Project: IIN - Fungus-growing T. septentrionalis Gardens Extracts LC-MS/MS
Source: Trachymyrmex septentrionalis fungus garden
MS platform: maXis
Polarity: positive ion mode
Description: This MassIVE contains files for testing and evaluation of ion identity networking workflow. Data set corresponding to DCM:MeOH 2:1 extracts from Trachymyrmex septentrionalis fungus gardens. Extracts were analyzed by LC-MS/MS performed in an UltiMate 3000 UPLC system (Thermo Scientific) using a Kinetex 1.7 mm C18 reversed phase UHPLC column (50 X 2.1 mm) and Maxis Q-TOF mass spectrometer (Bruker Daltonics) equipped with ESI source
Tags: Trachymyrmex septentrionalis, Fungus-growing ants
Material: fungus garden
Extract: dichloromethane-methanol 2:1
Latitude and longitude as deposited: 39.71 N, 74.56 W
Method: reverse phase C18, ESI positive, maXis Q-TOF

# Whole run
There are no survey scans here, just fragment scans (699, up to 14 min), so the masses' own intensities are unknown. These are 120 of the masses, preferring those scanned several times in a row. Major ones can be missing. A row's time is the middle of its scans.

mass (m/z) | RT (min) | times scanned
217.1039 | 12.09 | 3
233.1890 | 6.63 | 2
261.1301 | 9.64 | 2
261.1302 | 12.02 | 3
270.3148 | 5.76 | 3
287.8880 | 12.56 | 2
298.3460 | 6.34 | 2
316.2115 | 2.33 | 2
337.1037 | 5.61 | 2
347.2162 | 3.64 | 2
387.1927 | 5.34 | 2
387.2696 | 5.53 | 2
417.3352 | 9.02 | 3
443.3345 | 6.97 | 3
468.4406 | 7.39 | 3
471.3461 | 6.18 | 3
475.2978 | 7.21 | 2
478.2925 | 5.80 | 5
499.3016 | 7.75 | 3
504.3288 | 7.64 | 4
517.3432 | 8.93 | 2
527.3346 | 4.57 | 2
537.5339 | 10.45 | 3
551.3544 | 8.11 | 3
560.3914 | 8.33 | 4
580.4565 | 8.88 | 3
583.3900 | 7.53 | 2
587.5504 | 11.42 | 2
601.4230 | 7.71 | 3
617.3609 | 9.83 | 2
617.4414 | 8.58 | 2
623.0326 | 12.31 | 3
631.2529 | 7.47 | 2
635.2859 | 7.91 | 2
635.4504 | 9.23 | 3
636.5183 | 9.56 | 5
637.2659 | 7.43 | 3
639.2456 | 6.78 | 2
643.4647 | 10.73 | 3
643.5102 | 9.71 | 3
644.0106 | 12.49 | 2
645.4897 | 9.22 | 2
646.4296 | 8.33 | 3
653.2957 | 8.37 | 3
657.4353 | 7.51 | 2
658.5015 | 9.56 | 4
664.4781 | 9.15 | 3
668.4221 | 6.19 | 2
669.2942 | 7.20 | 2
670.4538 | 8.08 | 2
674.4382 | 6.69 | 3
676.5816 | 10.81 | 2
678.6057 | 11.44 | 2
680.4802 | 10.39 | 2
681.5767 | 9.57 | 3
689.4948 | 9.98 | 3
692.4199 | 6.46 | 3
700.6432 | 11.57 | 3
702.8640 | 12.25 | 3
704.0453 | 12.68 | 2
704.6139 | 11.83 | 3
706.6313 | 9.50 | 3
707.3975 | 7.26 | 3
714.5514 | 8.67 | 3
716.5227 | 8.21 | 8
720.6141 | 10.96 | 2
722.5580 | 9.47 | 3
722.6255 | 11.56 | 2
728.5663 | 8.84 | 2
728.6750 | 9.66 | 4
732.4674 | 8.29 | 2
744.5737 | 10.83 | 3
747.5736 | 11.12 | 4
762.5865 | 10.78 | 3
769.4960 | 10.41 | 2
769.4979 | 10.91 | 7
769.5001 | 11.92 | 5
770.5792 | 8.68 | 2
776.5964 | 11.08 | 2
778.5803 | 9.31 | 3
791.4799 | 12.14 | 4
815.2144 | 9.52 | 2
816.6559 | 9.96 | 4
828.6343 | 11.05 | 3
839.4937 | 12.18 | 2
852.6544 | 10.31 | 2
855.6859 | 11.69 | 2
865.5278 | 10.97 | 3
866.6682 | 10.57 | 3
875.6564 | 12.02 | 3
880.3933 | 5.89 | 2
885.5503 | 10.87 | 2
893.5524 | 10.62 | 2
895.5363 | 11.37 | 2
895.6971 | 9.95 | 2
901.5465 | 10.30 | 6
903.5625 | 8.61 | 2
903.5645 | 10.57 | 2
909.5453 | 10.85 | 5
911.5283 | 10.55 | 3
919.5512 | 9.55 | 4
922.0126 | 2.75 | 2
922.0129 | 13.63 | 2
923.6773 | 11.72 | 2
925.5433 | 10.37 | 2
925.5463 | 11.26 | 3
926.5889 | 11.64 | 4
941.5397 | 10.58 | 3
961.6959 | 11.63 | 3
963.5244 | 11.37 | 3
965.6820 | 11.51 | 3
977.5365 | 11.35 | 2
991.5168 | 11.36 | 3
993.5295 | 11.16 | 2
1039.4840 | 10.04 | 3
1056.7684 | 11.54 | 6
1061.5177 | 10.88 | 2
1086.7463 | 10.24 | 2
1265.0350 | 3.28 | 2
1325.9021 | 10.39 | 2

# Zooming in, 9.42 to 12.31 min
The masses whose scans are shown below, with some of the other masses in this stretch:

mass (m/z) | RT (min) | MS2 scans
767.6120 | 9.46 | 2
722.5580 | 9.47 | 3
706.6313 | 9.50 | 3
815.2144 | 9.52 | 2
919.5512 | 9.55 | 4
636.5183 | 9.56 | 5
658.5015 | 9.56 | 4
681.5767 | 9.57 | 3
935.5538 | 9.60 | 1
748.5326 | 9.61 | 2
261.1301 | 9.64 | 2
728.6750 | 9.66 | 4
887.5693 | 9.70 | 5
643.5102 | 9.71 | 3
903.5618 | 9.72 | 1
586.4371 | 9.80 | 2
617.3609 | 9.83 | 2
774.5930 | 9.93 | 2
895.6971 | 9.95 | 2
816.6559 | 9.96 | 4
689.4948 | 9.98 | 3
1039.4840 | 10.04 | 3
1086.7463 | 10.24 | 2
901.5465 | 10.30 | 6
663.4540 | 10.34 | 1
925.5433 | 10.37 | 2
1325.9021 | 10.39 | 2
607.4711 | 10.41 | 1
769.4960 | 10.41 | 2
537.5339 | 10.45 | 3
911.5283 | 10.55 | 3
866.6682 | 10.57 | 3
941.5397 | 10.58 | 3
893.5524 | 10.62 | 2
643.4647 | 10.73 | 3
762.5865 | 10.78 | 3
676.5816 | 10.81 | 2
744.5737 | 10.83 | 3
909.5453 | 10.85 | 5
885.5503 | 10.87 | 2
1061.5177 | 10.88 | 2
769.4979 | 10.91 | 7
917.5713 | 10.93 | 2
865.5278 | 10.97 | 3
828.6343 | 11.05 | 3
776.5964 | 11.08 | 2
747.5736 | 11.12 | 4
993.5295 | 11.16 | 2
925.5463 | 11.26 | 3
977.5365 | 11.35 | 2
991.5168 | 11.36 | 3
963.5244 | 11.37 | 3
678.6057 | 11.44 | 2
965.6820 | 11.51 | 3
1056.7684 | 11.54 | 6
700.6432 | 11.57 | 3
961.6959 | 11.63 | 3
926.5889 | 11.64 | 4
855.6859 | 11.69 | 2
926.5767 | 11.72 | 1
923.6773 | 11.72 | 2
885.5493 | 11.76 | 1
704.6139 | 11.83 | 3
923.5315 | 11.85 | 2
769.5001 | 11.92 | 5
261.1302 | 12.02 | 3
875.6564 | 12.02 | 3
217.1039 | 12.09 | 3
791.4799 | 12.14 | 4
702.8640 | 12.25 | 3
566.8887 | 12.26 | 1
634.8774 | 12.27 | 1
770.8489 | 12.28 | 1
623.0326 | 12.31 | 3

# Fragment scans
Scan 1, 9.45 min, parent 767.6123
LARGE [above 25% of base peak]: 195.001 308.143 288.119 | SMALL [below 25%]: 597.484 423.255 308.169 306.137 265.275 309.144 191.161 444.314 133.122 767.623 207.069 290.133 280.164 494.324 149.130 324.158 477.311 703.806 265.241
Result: Small ions: 133.122 C7H17O2+.

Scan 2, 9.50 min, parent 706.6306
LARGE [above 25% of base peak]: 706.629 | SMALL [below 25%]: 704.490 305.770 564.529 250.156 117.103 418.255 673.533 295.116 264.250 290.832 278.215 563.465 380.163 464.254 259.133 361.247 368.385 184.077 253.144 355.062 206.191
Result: Ion formula C42H85NNaO5+; adduct and structure open. Another ion of the same compound would help confirm this.

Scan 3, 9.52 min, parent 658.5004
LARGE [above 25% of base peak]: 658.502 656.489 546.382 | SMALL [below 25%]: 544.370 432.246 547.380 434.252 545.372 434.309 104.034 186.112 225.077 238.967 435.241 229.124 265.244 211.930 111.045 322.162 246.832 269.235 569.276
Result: Small ions: 111.045 C6H7O2+, 104.034 C3H6NO3+.

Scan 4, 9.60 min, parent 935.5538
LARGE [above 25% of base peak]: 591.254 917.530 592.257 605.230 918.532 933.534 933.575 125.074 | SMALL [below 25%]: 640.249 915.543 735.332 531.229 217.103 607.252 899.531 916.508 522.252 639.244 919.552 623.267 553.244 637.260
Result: Losses from the precursor: NH3 to 918.532, HF to 915.543, 2 H2O to 899.531.

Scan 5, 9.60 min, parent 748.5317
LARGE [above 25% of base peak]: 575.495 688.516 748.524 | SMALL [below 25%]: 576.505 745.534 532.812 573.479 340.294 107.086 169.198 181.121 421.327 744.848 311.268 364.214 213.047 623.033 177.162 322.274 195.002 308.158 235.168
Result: Small ions: 107.086 C8H11+.

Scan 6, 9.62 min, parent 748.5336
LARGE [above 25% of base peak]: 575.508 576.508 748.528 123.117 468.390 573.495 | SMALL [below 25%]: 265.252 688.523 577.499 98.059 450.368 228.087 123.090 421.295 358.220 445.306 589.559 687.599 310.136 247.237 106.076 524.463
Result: Candidate ion formulas, none certain: C41H75NNaO9+ 0.13. Small ions: 123.117 C9H15+.

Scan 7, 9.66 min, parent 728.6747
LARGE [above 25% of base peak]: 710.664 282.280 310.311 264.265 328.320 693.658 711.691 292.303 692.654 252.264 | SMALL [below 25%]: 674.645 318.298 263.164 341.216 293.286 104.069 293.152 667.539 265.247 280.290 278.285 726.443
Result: A weak lead: Cer 44:0;O5, C44H89NO6, [M+H]+.
Assigned peaks: m/z 104.069 C4H10NO2+; m/z 263.164 C16H23O3+; m/z 278.285 C19H36N+; m/z 282.280 C18H36NO+; m/z 293.286 C20H37O+; m/z 310.311 C20H40NO+; m/z 318.298 C18H40NO3+; m/z 328.320 C20H42NO2+; m/z 674.645 C44H84NO3+ (loss of 3 H2O); m/z 692.654 C44H86NO4+ (loss of 2 H2O); m/z 710.664 C44H88NO5+ (loss of H2O)

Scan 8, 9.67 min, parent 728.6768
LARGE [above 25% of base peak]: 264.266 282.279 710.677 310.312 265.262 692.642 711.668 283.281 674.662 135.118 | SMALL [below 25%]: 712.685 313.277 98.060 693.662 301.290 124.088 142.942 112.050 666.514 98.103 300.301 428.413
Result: Best ion formula, uncertain: C44H90NO6+. This scan alone may not settle the call.

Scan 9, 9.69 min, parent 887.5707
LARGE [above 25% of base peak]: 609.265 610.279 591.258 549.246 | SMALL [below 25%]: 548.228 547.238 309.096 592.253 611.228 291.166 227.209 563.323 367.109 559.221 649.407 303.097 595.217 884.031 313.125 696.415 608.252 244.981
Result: Best ion formula, uncertain: C55H75N4O6+.
Possible structures for C55H74N4O6 [M+H]+ (probability): Bacteriochlorophyll B, CC=C1c2cc3[nH]c4c(c3C)C(=O)C(C(=O)OC)c4c3nc(cc4[nH]c(cc(n2)C1C)c(C(C)=O)c4C)C(C)C3CCC(=O)OCC=C(C)CCCC(C)CCCC(C)CCCC(C)C, p=20%; C=Cc1c(=CO)c2cc3nc(c4c5nc(cc6[nH]c(cc1[nH]2)c(C)c6CC)=C(C)C5=C(O)C4C(=O)OC)C(CCC(=O)OCC=C(C)CCCC(C)CCCC(C)CCCC(C)C)C3C, p=3%; none of these, p=77%
Assigned peaks: m/z 291.166 C11H23N4O5+; m/z 303.097 C15H15N2O5+; m/z 309.096 C16H13N4O3+; m/z 549.246 C33H33N4O4+; m/z 559.221 C35H31N2O5+; m/z 591.258 C35H35N4O5+; m/z 696.415 C46H54N3O3+

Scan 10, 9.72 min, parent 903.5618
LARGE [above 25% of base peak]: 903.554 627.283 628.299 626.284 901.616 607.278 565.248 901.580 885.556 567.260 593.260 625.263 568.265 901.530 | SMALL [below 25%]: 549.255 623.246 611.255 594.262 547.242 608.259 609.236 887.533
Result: Best ion formula, uncertain: C55H75N4O7+. The call may need more than this one scan.
Assigned peaks: m/z 547.242 C31H35N2O7+; m/z 549.255 C31H37N2O7+; m/z 565.248 C33H33N4O5+; m/z 567.260 C33H35N4O5+; m/z 568.265 C35H38NO6+; m/z 593.260 C36H37N2O6+; m/z 607.278 C37H39N2O6+; m/z 608.259 C37H38NO7+; m/z 609.236 C34H33N4O7+; m/z 623.246 C35H35N4O7+; m/z 625.263 C35H37N4O7+; m/z 626.284 C36H40N3O7+; m/z 627.283 C35H39N4O7+; m/z 628.299 C36H42N3O7+; m/z 885.556 C55H73N4O6+ (loss of H2O); m/z 887.533 C54H71N4O7+ (loss of CH4); m/z 903.554 C55H75N4O7+ (precursor)

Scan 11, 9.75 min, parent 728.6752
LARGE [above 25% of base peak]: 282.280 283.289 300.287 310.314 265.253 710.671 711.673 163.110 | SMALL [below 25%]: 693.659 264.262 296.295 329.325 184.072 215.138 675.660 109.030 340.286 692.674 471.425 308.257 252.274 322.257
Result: A weak lead: Cer 44:0;O5, C44H89NO6, [M+H]+.
Assigned peaks: m/z 163.110 C11H15O+; m/z 265.253 C18H33O+; m/z 282.280 C18H36NO+; m/z 296.295 C19H38NO+; m/z 300.287 C18H38NO2+; m/z 308.257 C19H34NO2+; m/z 322.257 C16H36NO5+; m/z 340.286 C20H38NO3+; m/z 710.671 C44H88NO5+ (loss of H2O)

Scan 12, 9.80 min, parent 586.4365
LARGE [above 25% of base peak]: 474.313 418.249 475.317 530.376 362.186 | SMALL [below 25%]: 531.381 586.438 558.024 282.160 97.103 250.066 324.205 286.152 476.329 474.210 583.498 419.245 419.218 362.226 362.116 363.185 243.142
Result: Ion C36H61NO3P+, likely [M+H]+ of C36H60NO3P; structure open. Class: Benzene and substituted derivatives.
Possible structures for C36H60NO3P [M+H]+ (probability): CCCCN(CCCC)P(=O)(Oc1ccc(C(C)(C)C)cc1C(C)(C)C)Oc1ccc(C(C)(C)C)cc1C(C)(C)C (in silico), p=11%; CC(C)(C)c1cc(C(C)(C)C)c(OP(N)(=O)Oc2c(C(C)(C)C)cc(C(C)(C)C)cc2C(C)(C)C)c(C(C)(C)C)c1 (in silico), p=3%; none of these, p=86%
Assigned peaks: m/z 362.186 C20H29NO3P+; m/z 418.249 C24H37NO3P+; m/z 474.313 C28H45NO3P+; m/z 476.329 C28H47NO3P+; m/z 530.376 C32H53NO3P+ (loss of C4H8); m/z 586.438 C36H61NO3P+ (precursor)

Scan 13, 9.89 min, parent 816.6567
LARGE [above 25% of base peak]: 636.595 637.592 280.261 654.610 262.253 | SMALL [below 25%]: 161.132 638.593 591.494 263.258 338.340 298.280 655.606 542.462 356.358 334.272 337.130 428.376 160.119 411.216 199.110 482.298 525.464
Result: Ion C46H90NO10+, likely [M+H]+ of C46H89NO10; structure open. Class: Sphingolipids.
Assigned peaks: m/z 161.132 C12H17+; m/z 199.110 C14H15O+; m/z 262.253 C18H32N+; m/z 280.261 C18H34NO+; m/z 334.272 C21H36NO2+; m/z 338.340 C22H44NO+; m/z 428.376 C25H50NO4+; m/z 482.298 C22H44NO10+; m/z 636.595 C40H78NO4+; m/z 637.592 C44H77O2+; m/z 655.606 C44H79O3+

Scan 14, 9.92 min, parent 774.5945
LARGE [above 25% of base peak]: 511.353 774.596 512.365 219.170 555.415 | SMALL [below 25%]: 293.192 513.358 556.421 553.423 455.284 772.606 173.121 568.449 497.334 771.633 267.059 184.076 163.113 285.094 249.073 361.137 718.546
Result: Small ions: 163.113 C11H15O+.

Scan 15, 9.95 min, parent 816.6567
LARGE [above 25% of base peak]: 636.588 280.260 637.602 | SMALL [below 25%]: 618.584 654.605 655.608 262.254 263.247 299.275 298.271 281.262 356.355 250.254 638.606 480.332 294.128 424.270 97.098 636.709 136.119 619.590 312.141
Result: Probably HexCer 40:1;O4, C46H89NO10, as [M+H]+.
Assigned peaks: m/z 250.254 C17H32N+; m/z 262.254 C18H32N+; m/z 299.275 C22H35+; m/z 356.355 C22H46NO2+; m/z 424.270 C23H38NO6+; m/z 618.584 C40H76NO3+; m/z 636.588 C40H78NO4+; m/z 654.605 C40H80NO5+

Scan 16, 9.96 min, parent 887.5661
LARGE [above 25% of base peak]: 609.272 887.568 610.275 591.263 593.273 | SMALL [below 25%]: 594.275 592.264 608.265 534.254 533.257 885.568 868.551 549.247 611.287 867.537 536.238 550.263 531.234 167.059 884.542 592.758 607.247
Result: Best ion formula, uncertain: C55H75N4O6+. Class: Tetrapyrroles and derivatives.
Possible structures for C55H74N4O6 [M+H]+ (probability): Bacteriochlorophyll B, CC=C1c2cc3[nH]c4c(c3C)C(=O)C(C(=O)OC)c4c3nc(cc4[nH]c(cc(n2)C1C)c(C(C)=O)c4C)C(C)C3CCC(=O)OCC=C(C)CCCC(C)CCCC(C)CCCC(C)C, p=15%; C=Cc1c2[nH]c(c1C)C=C1NC(=C3c4[nH]c(c(C)c4C(=O)C3C(=O)OC)C=c3[nH]c(c(C=O)c3CC)=C2)C(CCC(=O)OCC=C(C)CCCC(C)CCCC(C)CCCC(C)C)C1C, p=5%; C=Cc1c(=CO)c2cc3nc(c4c5nc(cc6[nH]c(cc1[nH]2)c(C)c6CC)=C(C)C5=C(O)C4C(=O)OC)C(CCC(=O)OCC=C(C)CCCC(C)CCCC(C)CCCC(C)C)C3C, p=4%; none of these, p=76%
Assigned peaks: m/z 167.059 C11H7N2+; m/z 533.257 C33H33N4O3+; m/z 536.238 C34H34NO5+; m/z 549.247 C33H33N4O4+; m/z 550.263 C35H36NO5+; m/z 591.263 C35H35N4O5+; m/z 592.264 C37H38NO6+; m/z 593.273 C35H37N4O5+; m/z 609.272 C35H37N4O6+; m/z 611.287 C35H39N4O6+; m/z 887.568 C55H75N4O6+ (precursor)

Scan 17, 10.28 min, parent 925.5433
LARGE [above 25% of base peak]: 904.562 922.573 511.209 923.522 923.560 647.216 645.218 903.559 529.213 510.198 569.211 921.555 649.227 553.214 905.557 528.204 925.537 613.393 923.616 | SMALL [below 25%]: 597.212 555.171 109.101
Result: Small ions: 109.101 C8H13+.

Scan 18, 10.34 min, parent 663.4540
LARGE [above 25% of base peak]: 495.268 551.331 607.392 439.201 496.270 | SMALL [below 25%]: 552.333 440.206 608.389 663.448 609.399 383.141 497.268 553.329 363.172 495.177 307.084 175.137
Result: [M+H]+, C42H63O4P, CC(C)(C)c1ccc(OP(=O)(Oc2ccc(C(C)(C)C)cc2C(C)(C)C)Oc2ccc(C(C)(C)C)cc2C(C)(C)C)c(C(C)(C)C)c1, Tris(2,4-di-tert-butylphenyl)phosphate [level 2]. (Organic acids and derivatives > Organic phosphoric acids and derivatives).
Assigned peaks: m/z 383.141 C22H24O4P+; m/z 439.201 C26H32O4P+; m/z 495.268 C30H40O4P+; m/z 551.331 C34H48O4P+; m/z 607.392 C38H56O4P+ (loss of C4H8); m/z 663.448 C42H64O4P+ (precursor)

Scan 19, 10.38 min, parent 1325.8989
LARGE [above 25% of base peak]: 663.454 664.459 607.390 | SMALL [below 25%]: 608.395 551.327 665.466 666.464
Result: Comes out with scan 18, and the two masses fit one molecule, C42H63O4P, as [M+H]+ there and [2M+H]+ here. The ion is then C84H127O8P2+.

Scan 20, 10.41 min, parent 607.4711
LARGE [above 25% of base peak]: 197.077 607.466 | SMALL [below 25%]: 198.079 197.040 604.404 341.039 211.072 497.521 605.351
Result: Candidate ion formulas, none certain: C32H67N2O6S+ 0.15.

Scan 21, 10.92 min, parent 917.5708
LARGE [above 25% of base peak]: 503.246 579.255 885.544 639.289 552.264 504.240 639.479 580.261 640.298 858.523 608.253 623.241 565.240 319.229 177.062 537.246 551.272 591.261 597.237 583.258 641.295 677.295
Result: Best ion formula, uncertain: C50H81N2O13+.
Possible structures for C50H77NO13 [M+NH4]+ (probability): COC1CC(CC(C)C2CC(=O)C(C)C=C(C)C(O)C(OC)C(=O)C(C)CC(C)C=CC=CC=C(C)C(O)CC3CCC(C)C(O)(O3)C(=O)C(=O)N3CCCCC3C(=O)O2)CCC1O, p=13%; COC1CC2CCC(C)C(O)(O2)C(=O)C(=O)N2CCCC2C(=O)OC(C(C)CC2CCC(O)C(OC)C2)CC(=O)C(C)C=C(C)C(O)C(OC)C(=O)C(C)CC(C)C=CC=CC=C1C, p=5%; COC1CC2CCC(C)C(O)(O2)C(=O)C(=O)N2CCCCC2C(=O)OC(C(C)CC2CCC(O)C(OC)C2)CC(=O)C(C)C=C(C)C(O)C(O)C(=O)C(C)CC(C)C=CC=CC=C1C, p=4%; 41-O-demethylrapamycin, COC1CC2CCC(C)C(O)(O2)C(=O)C(=O)N2CCCCC2C(=O)OC(C(C)CC2CCC(O)C(O)C2)CC(=O)C(C)C=C(C)C(O)C(OC)C(=O)C(C)CC(C)C=CC=CC=C1C, p=3%; none of these, p=75%
Assigned peaks: m/z 537.246 C26H37N2O10+; m/z 551.272 C25H43O13+; m/z 552.264 C24H42NO13+; m/z 565.240 C27H37N2O11+; m/z 579.255 C28H39N2O11+; m/z 623.241 C29H39N2O13+; m/z 640.298 C31H46NO13+; m/z 641.295 C30H45N2O13+; m/z 677.295 C33H45N2O13+; m/z 885.544 C49H77N2O12+ (loss of CH4O)

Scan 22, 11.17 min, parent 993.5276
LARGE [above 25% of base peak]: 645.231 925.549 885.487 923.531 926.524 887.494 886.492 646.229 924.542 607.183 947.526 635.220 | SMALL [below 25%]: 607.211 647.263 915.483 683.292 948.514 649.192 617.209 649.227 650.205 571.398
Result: Losses from the precursor: CH2O2 to 947.526, C6H6 to 915.483.

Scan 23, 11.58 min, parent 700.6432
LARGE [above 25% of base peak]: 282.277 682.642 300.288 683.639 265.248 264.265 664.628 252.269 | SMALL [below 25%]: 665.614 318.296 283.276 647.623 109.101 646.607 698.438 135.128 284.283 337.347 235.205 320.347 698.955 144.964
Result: Ion formula C42H86NO6+; adduct and structure open.
Assigned peaks: m/z 109.101 C8H13+; m/z 235.205 C16H27O+; m/z 252.269 C17H34N+; m/z 282.277 C18H36NO+; m/z 300.288 C18H38NO2+; m/z 337.347 C23H45O+; m/z 664.628 C42H82NO4+ (loss of 2 H2O)

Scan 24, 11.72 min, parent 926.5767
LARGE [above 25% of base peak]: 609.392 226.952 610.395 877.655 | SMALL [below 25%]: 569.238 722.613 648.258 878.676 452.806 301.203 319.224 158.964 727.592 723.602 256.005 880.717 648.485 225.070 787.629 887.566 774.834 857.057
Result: Best ion formula, uncertain: C57H76N5O6+. Another ion of the same compound would help confirm this.

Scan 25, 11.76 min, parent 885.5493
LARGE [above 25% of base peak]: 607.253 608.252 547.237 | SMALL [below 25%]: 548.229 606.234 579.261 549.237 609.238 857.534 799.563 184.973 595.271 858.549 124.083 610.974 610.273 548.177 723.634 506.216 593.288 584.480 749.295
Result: Best ion formula, uncertain: C55H73N4O6+. Class: Tetrapyrroles and derivatives.
Possible structures for C55H72N4O6 [M+H]+ (probability): Pheophytin-b, C=Cc1c(C)c2cc3nc(c4c5[nH]c(cc6nc(cc1[nH]2)C(C=O)=C6CC)c(C)c5C(=O)C4C(=O)OC)C(CCC(=O)OCC=C(C)CCCC(C)CCCC(C)CCCC(C)C)C3C, p=20%; C=CC1=C(C)c2cc3[nH]c(c4c5nc(cc6[nH]c(cc1n2)c(C=O)c6CC)C(C)=C5C(=O)C4C(=O)OC)C(CCC(=O)OCC=C(C)CCCC(C)CCCC(C)CCCC(C)C)C3C, p=8%; C=Cc1c(C=O)c2cc3nc(c4c5[nH]c(cc6nc(cc1[nH]2)C(C)=C6CC)c(C)c5C(=O)C4C(=O)OC)C(CCC(=O)OCC=C(C)CCCC(C)CCCC(C)CCCC(C)C)C3C, p=3%; none of these, p=69%
Assigned peaks: m/z 547.237 C33H31N4O4+; m/z 549.237 C34H33N2O5+; m/z 579.261 C34H35N4O5+; m/z 607.253 C35H35N4O6+

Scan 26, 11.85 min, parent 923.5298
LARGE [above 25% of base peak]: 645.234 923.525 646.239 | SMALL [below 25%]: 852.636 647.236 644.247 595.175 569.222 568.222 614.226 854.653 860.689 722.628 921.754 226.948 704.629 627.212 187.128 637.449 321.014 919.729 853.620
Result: Best ion formula, uncertain: C55H72N4NaO7+.

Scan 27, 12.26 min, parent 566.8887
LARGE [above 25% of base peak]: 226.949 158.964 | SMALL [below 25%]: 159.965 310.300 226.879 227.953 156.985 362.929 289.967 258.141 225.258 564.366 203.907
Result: Reads as salt cluster ion.

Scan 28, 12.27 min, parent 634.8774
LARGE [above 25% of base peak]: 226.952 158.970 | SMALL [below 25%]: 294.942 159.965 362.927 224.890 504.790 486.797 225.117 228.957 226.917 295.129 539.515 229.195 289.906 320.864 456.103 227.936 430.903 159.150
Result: Reads as salt cluster ion.

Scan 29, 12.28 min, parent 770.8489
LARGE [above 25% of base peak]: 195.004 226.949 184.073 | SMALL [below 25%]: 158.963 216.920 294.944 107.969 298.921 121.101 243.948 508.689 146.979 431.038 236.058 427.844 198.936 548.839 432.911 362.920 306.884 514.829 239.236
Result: Reads as salt cluster ion. This scan alone may not settle the call.

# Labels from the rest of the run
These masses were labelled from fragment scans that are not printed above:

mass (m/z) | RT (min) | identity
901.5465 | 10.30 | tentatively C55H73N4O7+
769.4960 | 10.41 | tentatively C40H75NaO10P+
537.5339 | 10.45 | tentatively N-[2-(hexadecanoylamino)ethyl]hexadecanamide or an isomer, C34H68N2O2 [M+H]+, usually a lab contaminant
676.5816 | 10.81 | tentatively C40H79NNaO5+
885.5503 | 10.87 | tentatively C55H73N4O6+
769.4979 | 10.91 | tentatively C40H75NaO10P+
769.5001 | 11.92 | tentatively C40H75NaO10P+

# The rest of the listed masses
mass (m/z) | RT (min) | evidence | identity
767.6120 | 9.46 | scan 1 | no label
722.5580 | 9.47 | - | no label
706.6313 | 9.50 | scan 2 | probably C42H85NNaO5+
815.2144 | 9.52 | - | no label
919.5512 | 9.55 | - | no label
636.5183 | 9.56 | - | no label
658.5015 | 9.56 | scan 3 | no label
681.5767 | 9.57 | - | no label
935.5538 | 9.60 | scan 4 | no label
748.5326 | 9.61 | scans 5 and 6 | no label
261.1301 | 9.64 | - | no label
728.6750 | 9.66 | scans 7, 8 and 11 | tentatively Cer 44:0;O5, C44H89NO6 [M+H]+
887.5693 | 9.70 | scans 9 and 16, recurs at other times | tentatively C55H75N4O6+ (perhaps background, or a peak's tail)
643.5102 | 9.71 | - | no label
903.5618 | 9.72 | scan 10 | tentatively C55H75N4O7+
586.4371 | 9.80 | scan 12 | probably C36H60NO3P [M+H]+
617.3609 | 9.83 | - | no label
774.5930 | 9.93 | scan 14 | no label
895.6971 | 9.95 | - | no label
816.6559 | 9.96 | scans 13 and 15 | likely HexCer 40:1;O4, C46H89NO10 [M+H]+
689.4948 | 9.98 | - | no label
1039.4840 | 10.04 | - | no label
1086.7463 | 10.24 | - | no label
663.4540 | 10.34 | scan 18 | putatively Tris(2,4-di-tert-butylphenyl)phosphate, C42H63O4P [M+H]+, usually a lab contaminant
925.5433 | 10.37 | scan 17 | no label
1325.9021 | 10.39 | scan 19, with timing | probably [2M+H]+ of the molecule that gives 663.4540 (putatively Tris(2,4-di-tert-butylphenyl)phosphate), usually a lab contaminant
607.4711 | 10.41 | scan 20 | no label
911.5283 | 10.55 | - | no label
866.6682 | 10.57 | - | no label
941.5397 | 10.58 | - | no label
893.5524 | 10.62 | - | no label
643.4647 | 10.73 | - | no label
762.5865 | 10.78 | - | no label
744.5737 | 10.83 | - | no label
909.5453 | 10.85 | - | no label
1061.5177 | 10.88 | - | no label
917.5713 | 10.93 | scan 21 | tentatively C50H81N2O13+
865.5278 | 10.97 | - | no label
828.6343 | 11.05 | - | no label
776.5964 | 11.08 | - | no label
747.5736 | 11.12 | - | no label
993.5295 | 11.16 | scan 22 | no label
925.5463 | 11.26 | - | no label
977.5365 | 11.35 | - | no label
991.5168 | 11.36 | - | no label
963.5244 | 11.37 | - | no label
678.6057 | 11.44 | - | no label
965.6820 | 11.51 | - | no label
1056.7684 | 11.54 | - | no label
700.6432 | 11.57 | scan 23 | C42H86NO6+
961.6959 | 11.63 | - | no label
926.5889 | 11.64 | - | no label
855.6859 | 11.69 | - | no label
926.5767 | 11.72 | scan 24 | tentatively C57H76N5O6+
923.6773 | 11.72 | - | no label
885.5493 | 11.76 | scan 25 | tentatively C55H73N4O6+
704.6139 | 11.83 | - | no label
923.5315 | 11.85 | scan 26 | tentatively C55H72N4NaO7+
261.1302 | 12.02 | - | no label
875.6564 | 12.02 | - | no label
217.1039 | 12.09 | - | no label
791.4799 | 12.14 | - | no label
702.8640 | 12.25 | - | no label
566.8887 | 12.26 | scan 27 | probably a salt cluster ion
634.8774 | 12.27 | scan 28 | probably a salt cluster ion
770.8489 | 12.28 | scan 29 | probably a salt cluster ion
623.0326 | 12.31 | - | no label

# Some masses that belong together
- At 10.34 min, 2 masses probably come from one molecule, putatively Tris(2,4-di-tert-butylphenyl)phosphate (C42H63O4P), usually a lab contaminant: 663.4540 [M+H]+ and 1325.9021 [2M+H]+.